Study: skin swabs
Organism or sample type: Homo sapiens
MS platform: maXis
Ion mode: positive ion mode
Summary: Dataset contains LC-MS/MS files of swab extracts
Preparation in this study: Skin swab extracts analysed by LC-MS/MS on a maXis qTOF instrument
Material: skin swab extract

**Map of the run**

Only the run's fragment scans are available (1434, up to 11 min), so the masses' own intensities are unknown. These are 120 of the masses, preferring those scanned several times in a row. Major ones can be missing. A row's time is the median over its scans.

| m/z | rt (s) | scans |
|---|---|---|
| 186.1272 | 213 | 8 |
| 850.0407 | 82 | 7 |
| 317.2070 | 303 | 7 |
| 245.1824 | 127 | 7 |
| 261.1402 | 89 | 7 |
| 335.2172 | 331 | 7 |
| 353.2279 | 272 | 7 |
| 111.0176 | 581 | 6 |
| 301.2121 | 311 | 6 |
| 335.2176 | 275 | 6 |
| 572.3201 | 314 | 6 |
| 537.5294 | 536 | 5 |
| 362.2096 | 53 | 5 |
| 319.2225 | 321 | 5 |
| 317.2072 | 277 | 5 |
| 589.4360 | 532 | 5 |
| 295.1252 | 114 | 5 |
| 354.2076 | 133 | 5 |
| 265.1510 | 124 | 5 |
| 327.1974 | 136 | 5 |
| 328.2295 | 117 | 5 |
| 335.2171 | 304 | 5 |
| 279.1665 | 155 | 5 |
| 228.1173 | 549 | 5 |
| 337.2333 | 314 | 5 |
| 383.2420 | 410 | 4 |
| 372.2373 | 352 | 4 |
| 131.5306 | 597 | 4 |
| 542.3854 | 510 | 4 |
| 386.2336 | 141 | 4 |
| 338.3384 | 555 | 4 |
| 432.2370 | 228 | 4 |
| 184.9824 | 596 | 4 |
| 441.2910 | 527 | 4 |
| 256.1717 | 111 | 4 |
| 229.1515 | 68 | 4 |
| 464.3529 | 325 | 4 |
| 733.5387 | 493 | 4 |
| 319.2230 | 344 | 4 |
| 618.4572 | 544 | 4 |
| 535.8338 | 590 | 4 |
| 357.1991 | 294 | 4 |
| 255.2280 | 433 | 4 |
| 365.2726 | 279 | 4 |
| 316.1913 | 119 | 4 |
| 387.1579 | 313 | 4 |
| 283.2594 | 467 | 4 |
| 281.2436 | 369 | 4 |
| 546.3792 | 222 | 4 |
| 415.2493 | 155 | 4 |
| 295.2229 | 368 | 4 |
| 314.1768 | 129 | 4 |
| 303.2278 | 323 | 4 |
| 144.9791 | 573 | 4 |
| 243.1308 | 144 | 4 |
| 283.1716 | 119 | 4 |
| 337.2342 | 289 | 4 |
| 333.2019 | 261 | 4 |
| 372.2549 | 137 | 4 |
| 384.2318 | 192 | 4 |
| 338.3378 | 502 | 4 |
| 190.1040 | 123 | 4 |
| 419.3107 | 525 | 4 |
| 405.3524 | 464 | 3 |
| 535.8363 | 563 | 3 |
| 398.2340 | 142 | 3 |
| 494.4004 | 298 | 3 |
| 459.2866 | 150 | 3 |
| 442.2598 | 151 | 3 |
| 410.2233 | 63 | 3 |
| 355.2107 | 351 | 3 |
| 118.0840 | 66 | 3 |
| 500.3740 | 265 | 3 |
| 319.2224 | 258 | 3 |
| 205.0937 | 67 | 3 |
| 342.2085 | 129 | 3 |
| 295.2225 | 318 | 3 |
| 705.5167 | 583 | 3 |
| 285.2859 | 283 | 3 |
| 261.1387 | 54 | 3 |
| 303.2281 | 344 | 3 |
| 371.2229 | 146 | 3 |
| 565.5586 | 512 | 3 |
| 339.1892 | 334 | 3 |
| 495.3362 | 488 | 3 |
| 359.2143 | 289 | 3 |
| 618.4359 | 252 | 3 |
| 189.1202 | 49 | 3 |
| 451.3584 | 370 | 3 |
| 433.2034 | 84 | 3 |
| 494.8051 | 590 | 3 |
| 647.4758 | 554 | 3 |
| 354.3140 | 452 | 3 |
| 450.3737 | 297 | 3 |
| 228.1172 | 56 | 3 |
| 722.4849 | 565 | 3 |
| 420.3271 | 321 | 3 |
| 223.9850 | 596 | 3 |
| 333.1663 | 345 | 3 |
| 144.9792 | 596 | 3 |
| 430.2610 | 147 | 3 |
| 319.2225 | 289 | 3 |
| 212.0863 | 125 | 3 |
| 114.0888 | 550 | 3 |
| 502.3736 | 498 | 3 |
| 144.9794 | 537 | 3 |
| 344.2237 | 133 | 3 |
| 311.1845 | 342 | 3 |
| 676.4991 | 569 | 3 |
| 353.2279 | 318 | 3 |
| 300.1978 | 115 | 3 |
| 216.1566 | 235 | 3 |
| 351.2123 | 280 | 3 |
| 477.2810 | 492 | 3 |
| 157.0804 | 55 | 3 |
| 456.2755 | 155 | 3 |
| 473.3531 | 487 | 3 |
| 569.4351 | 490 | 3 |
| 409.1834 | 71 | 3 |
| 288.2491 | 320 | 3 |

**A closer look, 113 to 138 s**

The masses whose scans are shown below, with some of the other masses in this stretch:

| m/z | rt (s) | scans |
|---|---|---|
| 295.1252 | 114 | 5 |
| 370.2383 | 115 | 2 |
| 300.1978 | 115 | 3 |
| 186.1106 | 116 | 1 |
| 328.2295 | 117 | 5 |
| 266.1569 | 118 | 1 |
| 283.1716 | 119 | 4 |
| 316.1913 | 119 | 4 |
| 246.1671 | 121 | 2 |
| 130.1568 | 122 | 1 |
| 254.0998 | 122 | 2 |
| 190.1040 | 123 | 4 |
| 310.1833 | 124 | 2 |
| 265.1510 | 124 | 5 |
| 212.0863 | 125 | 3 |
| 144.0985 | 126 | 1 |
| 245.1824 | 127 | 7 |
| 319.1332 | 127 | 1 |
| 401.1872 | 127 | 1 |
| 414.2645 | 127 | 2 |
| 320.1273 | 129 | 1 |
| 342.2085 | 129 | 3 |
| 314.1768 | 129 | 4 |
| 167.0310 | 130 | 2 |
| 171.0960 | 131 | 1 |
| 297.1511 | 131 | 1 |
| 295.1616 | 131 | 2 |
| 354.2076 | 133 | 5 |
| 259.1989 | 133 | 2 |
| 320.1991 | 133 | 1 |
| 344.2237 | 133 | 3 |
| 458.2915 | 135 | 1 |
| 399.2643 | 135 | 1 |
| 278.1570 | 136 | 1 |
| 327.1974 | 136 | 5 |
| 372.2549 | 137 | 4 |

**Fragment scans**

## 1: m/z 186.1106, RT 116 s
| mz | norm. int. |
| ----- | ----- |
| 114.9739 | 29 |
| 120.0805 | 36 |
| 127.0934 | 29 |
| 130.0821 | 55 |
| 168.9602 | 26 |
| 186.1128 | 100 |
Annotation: Ion formula probably C9H16NO3+. A better scan would help confirm this.

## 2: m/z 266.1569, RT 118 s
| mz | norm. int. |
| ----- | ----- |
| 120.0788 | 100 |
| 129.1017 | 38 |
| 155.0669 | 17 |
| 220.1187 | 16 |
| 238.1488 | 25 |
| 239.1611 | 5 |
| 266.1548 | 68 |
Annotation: Ion formula probably C14H21N2O3+. What was isolated is the M+1 isotope of that ion.

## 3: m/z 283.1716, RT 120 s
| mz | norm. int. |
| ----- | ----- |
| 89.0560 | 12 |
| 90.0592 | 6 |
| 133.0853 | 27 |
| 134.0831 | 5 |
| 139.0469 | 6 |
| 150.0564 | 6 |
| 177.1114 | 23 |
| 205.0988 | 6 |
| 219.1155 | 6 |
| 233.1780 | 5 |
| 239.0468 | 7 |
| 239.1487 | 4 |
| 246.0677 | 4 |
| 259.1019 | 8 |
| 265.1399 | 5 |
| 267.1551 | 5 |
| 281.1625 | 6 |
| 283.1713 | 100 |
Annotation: The ion is C12H27O7+. A better scan would help confirm this.

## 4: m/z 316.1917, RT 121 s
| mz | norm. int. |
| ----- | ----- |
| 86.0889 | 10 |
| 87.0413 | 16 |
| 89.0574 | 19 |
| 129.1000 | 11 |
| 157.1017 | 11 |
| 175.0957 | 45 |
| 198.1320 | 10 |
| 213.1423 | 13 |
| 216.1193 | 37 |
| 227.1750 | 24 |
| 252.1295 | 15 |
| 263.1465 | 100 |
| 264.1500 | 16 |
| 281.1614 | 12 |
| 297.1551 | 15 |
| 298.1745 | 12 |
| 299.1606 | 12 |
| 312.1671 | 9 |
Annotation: Ion formula probably C19H26NO3+. A better scan would help confirm this. Much of the strong signal is not assigned to this ion.

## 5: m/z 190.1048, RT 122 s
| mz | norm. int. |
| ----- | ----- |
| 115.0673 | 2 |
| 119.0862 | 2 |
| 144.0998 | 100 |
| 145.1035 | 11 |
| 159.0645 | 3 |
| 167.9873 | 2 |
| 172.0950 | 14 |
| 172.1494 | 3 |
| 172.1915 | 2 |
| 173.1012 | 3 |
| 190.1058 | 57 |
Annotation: Ion formula probably C8H16NO4+. A better scan would help confirm this.

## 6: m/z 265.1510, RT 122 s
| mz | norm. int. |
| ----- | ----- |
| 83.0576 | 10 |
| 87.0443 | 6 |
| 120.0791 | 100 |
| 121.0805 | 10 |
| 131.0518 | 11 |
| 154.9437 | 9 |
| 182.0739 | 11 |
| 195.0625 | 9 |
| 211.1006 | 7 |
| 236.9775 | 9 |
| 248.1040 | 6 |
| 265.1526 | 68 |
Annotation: [M+H]+ of C14H20N2O3; probably Phenylalanylvaline, CC(C)C(NC(=O)C(N)Cc1ccccc1)C(=O)O or a near isomer. Class: Carboxylic acids and derivatives. A better scan would help confirm this.
Assigned peaks: 265.1526 C14H21N2O3+ precursor; 120.0791 C8H10N+ (loss of C6H11NO3); 87.0443 C4H7O2+ (loss of C10H14N2O)

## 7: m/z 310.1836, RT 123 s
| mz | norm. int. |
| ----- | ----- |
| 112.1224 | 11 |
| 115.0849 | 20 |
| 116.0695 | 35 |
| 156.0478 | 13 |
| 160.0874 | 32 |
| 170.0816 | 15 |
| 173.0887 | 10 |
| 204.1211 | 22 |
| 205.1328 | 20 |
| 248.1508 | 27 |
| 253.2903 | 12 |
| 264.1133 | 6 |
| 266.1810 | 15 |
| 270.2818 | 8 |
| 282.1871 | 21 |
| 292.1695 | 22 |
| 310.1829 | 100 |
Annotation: C13H28NO7+; most likely C13H27NO7 as [M+H]+. No structure assigned. A better scan would help confirm this.
Structure candidates for C13H27NO7 [M+H]+, most likely first: O=CN(CCOCCOCCO)CCOCCOCCO (in silico) 13%; CNC(=O)COCCOCCOCCOCCOCCO 4%; none of these 83%
Assigned peaks: 310.1829 C13H28NO7+ precursor; 248.1508 C11H22NO5+ (loss of C2H6O2); 204.1211 C9H18NO4+ (loss of C4H10O3); 170.0816 C8H12NO3+; 116.0695 C5H10NO2+ (loss of C8H18O5)

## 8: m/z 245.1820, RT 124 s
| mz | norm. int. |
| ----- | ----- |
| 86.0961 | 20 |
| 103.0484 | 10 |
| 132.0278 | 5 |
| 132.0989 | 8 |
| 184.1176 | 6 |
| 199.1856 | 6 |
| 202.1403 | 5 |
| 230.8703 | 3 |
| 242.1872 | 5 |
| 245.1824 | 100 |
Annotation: Small ions: 103.0484 C3H7N2O2+, 86.0961 C5H12N+. No confident formula. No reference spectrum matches.

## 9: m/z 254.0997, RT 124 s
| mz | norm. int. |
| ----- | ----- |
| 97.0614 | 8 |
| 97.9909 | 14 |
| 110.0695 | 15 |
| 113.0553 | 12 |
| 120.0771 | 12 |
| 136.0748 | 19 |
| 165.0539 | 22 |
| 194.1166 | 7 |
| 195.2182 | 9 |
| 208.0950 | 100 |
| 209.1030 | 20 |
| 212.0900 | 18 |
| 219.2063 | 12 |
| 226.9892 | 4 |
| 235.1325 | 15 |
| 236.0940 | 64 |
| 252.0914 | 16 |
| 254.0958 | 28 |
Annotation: Tentatively N-Lactoyl-tyrosine (N-Lac-Tyr), CC(O)C(=O)NC(Cc1ccc(O)cc1)C(=O)O or a related isomer (C12H15NO5, [M+H]+). A better scan would help confirm this.
Structure candidates for C12H15NO5 [M+H]+, most likely first: N-Lactoyl-tyrosine (N-Lac-Tyr), CC(O)C(=O)NC(Cc1ccc(O)cc1)C(=O)O 16%; COCC(=O)NC(Cc1ccc(O)cc1)C(=O)O 5%; 3-hydroxypropionyl tyrosine, O=C(CCO)NC(Cc1ccc(O)cc1)C(=O)O 3%; CC(O)C(=O)NC(Cc1cccc(O)c1)C(=O)O (in silico) 3%; none of these 73%
Assigned peaks: 236.0940 C12H14NO4+ (loss of H2O); 212.0900 C10H14NO4+ (loss of C2H2O); 208.0950 C11H14NO3+ (loss of CH2O2); 165.0539 C9H9O3+ (loss of C3H7NO2); 136.0748 C8H10NO+ (loss of C4H6O4)

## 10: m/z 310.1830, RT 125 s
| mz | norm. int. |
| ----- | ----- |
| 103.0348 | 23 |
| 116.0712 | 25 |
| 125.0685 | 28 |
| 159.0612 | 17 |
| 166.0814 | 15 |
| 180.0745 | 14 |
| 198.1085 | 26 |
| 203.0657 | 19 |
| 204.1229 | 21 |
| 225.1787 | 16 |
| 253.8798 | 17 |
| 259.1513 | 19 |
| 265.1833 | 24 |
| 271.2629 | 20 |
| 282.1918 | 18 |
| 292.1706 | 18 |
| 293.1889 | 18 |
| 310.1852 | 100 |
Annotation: Ion formula probably C13H28NO7+. A better scan would help confirm this.

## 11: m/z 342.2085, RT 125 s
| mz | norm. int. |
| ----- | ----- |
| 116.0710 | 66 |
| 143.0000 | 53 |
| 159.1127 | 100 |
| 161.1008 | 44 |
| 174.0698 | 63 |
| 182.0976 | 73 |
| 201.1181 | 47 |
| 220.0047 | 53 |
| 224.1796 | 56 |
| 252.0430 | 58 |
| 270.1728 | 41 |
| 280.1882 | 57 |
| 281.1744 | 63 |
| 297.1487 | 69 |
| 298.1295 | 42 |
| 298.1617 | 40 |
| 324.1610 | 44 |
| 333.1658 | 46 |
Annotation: Losses from the precursor: C2H7N to 297.1487. Small ions: 116.0710 C5H10NO2+. No confident formula. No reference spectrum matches.

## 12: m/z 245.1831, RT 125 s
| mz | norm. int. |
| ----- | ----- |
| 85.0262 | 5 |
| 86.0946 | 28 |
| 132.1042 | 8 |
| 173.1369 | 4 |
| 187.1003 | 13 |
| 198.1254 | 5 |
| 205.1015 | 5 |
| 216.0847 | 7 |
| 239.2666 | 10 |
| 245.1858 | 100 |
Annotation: The ion is C12H25N2O3+. A better scan would help confirm this.

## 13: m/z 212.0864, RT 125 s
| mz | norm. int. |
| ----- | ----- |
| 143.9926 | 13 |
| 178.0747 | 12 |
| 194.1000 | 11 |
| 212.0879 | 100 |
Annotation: The ion is C8H15NNaO4+. This ion alone may not settle the call.

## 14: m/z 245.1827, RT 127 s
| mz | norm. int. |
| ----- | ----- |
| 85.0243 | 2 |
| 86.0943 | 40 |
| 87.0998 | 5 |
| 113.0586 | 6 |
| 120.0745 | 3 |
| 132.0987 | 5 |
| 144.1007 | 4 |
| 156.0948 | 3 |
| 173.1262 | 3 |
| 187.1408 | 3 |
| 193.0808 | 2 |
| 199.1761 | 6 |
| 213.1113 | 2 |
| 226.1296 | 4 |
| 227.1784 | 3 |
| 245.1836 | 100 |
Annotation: The ion is C12H25N2O3+. A better scan would help confirm this.

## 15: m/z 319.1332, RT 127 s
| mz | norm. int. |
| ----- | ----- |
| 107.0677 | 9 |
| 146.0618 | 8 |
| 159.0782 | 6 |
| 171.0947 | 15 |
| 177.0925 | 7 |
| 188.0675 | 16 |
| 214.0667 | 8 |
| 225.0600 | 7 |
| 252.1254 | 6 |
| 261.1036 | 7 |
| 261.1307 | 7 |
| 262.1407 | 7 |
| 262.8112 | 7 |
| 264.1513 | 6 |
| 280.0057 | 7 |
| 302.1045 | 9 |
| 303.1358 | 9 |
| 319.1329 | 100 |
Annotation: Ion formula probably C19H20NaO3+. This ion alone may not settle the call.

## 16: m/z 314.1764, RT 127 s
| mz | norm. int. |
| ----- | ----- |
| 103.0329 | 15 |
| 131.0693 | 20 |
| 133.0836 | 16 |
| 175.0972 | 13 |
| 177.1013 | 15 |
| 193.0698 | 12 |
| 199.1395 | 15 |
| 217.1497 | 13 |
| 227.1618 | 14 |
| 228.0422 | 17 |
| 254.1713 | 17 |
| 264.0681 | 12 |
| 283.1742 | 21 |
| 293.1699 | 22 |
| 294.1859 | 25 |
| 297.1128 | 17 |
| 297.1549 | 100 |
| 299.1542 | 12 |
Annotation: Ion formula probably C19H24NO3+. A better scan would help confirm this. Much of the strong signal is not assigned to this ion.

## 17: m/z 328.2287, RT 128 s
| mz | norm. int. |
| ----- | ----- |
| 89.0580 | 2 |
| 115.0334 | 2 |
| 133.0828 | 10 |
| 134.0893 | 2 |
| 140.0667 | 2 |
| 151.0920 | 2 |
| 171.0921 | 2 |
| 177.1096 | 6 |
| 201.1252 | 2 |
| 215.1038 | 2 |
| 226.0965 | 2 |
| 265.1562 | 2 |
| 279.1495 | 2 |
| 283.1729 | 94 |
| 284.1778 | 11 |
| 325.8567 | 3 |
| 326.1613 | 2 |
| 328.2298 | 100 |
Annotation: Ion formula probably C14H34NO7+. A better scan would help confirm this.
Structure candidates for C14H30O7 [M+NH4]+, most likely first: CCOCCOCCOCCOCCOCCOCCO 38%; none of these 62%
Assigned peaks: 328.2298 C14H34NO7+ precursor; 283.1729 C12H27O7+ (loss of C2H7N)

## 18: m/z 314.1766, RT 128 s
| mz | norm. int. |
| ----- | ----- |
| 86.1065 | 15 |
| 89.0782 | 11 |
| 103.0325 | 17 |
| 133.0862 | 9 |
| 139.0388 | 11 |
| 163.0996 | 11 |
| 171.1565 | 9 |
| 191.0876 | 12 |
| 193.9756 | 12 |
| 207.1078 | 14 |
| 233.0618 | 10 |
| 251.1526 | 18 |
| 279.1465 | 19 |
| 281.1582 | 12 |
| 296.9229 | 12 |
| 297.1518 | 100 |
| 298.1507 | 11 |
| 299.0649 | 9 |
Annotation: The ion is C19H24NO3+. A better scan would help confirm this. Much of the strong signal is not assigned to this ion.

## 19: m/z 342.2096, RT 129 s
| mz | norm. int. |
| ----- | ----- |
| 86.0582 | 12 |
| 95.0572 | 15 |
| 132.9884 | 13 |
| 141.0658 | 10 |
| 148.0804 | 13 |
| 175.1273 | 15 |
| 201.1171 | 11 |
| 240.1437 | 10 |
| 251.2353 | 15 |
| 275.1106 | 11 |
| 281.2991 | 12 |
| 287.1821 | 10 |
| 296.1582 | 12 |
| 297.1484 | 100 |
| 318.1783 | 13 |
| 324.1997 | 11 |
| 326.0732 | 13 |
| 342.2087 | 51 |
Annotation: Losses from the precursor: H2O to 324.1997. Small ions: 86.0582 C4H8NO+. Candidate ion formulas, none certain: C18H32NO3S+, score 0.28. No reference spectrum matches.

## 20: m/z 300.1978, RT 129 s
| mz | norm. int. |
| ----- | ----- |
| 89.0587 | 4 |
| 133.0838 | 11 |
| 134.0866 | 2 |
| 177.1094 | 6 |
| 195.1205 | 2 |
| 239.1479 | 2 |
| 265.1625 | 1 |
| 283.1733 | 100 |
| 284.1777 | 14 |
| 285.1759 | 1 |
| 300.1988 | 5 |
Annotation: [M+NH4]+ of C12H26O7: Hexaethylene glycol, OCCOCCOCCOCCOCCOCCO.
Structure candidates for C12H26O7 [M+NH4]+, most likely first: Hexaethylene glycol, OCCOCCOCCOCCOCCOCCO 96%; none of these 4%
Assigned peaks: 300.1988 C12H30NO7+ precursor; 283.1733 C12H27O7+ (loss of NH3)

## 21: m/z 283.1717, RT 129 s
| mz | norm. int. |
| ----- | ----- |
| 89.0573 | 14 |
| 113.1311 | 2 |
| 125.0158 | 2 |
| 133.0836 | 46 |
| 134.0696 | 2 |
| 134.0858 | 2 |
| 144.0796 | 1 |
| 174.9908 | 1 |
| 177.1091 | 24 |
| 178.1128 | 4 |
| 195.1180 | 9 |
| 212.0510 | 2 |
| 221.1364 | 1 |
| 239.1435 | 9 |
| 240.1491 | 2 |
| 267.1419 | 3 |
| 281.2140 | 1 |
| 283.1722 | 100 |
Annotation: Appears at about the same time as scan 20, and the two masses fit one molecule, C12H26O7, as [M+NH4]+ there and [M+H]+ here. The ion is then C12H27O7+.

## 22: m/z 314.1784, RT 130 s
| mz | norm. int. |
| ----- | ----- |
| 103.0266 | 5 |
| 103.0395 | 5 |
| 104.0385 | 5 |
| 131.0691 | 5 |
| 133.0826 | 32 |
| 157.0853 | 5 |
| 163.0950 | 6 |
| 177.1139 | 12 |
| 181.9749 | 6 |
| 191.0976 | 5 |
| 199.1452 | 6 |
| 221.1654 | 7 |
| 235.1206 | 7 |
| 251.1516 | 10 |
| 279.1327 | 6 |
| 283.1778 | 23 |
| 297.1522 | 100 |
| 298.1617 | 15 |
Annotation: C12H28NO8+; most likely C12H24O8 as [M+NH4]+. No structure assigned.
Assigned peaks: 297.1522 C12H25O8+ (loss of NH3); 163.0950 C7H15O4+ (loss of C5H13NO4); 157.0853 C8H13O3+; 131.0691 C6H11O3+; 103.0395 C4H7O3+

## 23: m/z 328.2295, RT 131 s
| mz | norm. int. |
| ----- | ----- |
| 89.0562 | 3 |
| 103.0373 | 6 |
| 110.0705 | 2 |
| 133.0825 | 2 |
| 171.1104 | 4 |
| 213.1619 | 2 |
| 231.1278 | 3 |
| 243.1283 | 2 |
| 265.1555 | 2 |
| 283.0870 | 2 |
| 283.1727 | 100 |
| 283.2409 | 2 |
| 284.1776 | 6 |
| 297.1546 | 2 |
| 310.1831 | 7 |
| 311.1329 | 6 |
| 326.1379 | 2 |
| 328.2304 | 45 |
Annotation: C14H34NO7+; most likely C14H30O7 as [M+NH4]+. No structure assigned. A better scan would help confirm this.
Structure candidates for C14H30O7 [M+NH4]+, most likely first: CCOCCOCCOCCOCCOCCOCCO 44%; none of these 56%
Assigned peaks: 328.2304 C14H34NO7+ precursor; 283.1727 C12H27O7+ (loss of C2H7N); 103.0373 C4H7O3+

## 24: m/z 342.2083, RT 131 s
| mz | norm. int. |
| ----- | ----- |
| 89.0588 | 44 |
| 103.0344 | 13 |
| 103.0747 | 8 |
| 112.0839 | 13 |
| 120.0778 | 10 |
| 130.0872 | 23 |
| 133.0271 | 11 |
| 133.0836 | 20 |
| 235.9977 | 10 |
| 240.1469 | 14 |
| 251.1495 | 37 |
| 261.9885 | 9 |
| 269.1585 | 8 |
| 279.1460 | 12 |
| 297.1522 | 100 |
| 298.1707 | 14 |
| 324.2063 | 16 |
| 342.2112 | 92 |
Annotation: Losses from the precursor: C2H7N to 297.1522. Small ions: 89.0588 C4H9O2+. No confident formula. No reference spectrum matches.

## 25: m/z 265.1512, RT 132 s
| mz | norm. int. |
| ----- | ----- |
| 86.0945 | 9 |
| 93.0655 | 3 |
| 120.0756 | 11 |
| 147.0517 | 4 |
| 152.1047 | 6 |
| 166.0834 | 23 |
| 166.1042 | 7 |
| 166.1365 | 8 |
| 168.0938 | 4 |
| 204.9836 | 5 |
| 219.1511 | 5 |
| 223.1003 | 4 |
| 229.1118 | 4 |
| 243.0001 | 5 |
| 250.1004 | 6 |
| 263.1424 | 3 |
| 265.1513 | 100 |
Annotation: Ion formula probably C14H21N2O3+. A better scan would help confirm this.

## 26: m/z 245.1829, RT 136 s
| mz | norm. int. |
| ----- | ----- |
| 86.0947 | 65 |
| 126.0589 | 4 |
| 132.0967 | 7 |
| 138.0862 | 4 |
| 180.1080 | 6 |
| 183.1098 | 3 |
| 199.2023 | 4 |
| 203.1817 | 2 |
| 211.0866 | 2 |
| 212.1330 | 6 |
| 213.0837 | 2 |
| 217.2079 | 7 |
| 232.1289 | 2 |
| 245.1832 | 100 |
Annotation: Tentatively Leucylleucine, CC(C)CC(N)C(=O)NC(CC(C)C)C(=O)O or a related isomer (C12H24N2O3, [M+H]+). Class: Carboxylic acids and derivatives. A better scan would help confirm this.
Structure candidates for C12H24N2O3 [M+H]+, most likely first: Leucylleucine, CC(C)CC(N)C(=O)NC(CC(C)C)C(=O)O 35%; H-Leu-Ile-OH, CCC(C)C(NC(=O)C(N)CC(C)C)C(=O)O 4%; none of these 61%
Assigned peaks: 245.1832 C12H25N2O3+ precursor; 86.0947 C5H12N+ (loss of C7H13NO3)

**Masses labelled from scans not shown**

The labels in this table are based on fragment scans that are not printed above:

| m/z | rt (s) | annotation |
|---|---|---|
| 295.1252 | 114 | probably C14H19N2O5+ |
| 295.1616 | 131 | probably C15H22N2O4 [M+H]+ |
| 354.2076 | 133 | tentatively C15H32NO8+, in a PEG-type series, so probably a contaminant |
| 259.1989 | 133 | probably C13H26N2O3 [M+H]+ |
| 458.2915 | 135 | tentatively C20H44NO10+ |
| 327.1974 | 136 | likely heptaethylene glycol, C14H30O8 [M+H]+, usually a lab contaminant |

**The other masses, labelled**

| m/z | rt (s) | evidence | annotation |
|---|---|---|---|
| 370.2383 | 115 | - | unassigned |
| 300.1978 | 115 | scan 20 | Hexaethylene glycol, C12H26O7 [M+NH4]+, usually a lab contaminant |
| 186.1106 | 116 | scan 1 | tentatively C9H16NO3+ |
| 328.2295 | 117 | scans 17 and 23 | probably C14H30O7 [M+NH4]+ |
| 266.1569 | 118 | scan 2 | perhaps an isotope peak of C14H21N2O3+, in a PEG-type series, so probably a contaminant |
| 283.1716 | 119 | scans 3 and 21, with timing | probably [M+H]+ of the molecule that gives 300.1978 (Hexaethylene glycol), usually a lab contaminant |
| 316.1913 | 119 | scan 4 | tentatively C19H26NO3+ (the spectrum may be mixed) |
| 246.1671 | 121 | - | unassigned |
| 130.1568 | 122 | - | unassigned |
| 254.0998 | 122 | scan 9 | tentatively N-Lactoyl-tyrosine (N-Lac-Tyr) or an isomer, C12H15NO5 [M+H]+ |
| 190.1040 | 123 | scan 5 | tentatively C8H16NO4+ |
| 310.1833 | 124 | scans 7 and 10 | probably C13H27NO7 [M+H]+, in a PEG-type series, so probably a contaminant |
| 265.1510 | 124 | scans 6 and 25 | likely Phenylalanylvaline or an isomer, C14H20N2O3 [M+H]+ |
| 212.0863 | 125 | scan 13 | probably C8H15NNaO4+ |
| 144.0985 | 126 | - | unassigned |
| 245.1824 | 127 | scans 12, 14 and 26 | tentatively Leucylleucine or an isomer, C12H24N2O3 [M+H]+ |
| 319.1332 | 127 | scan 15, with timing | tentatively C19H20NaO3+, though it may just be [M+Na]+ of the molecule that gives 314.1768 (C12H24O8) |
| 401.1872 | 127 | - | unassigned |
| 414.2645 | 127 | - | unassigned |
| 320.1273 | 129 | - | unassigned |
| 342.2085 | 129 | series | probably an ethoxylated polymer, in a series 44.026 Da apart in neutral mass |
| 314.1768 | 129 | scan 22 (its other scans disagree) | probably C12H24O8 [M+NH4]+ |
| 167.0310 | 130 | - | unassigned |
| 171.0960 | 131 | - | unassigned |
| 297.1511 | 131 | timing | probably [M+H]+ of the molecule that gives 314.1768 (C12H24O8) |
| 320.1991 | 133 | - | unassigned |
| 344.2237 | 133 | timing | probably [M+NH4]+ of the molecule that gives 327.1974 (likely heptaethylene glycol), usually a lab contaminant |
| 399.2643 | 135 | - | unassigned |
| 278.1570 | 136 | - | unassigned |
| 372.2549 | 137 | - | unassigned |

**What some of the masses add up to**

- At 115 s, 2 masses probably come from one molecule, Hexaethylene glycol (C12H26O7), usually a lab contaminant: 300.1978 [M+NH4]+ and 283.1716 [M+H]+.
- At 129 s, 2 masses probably come from one molecule, C12H24O8: 314.1768 [M+NH4]+ and 297.1511 [M+H]+.
- At 136 s, 2 masses probably come from one molecule, likely heptaethylene glycol (C14H30O8), usually a lab contaminant: 327.1974 [M+H]+ and 344.2237 [M+NH4]+.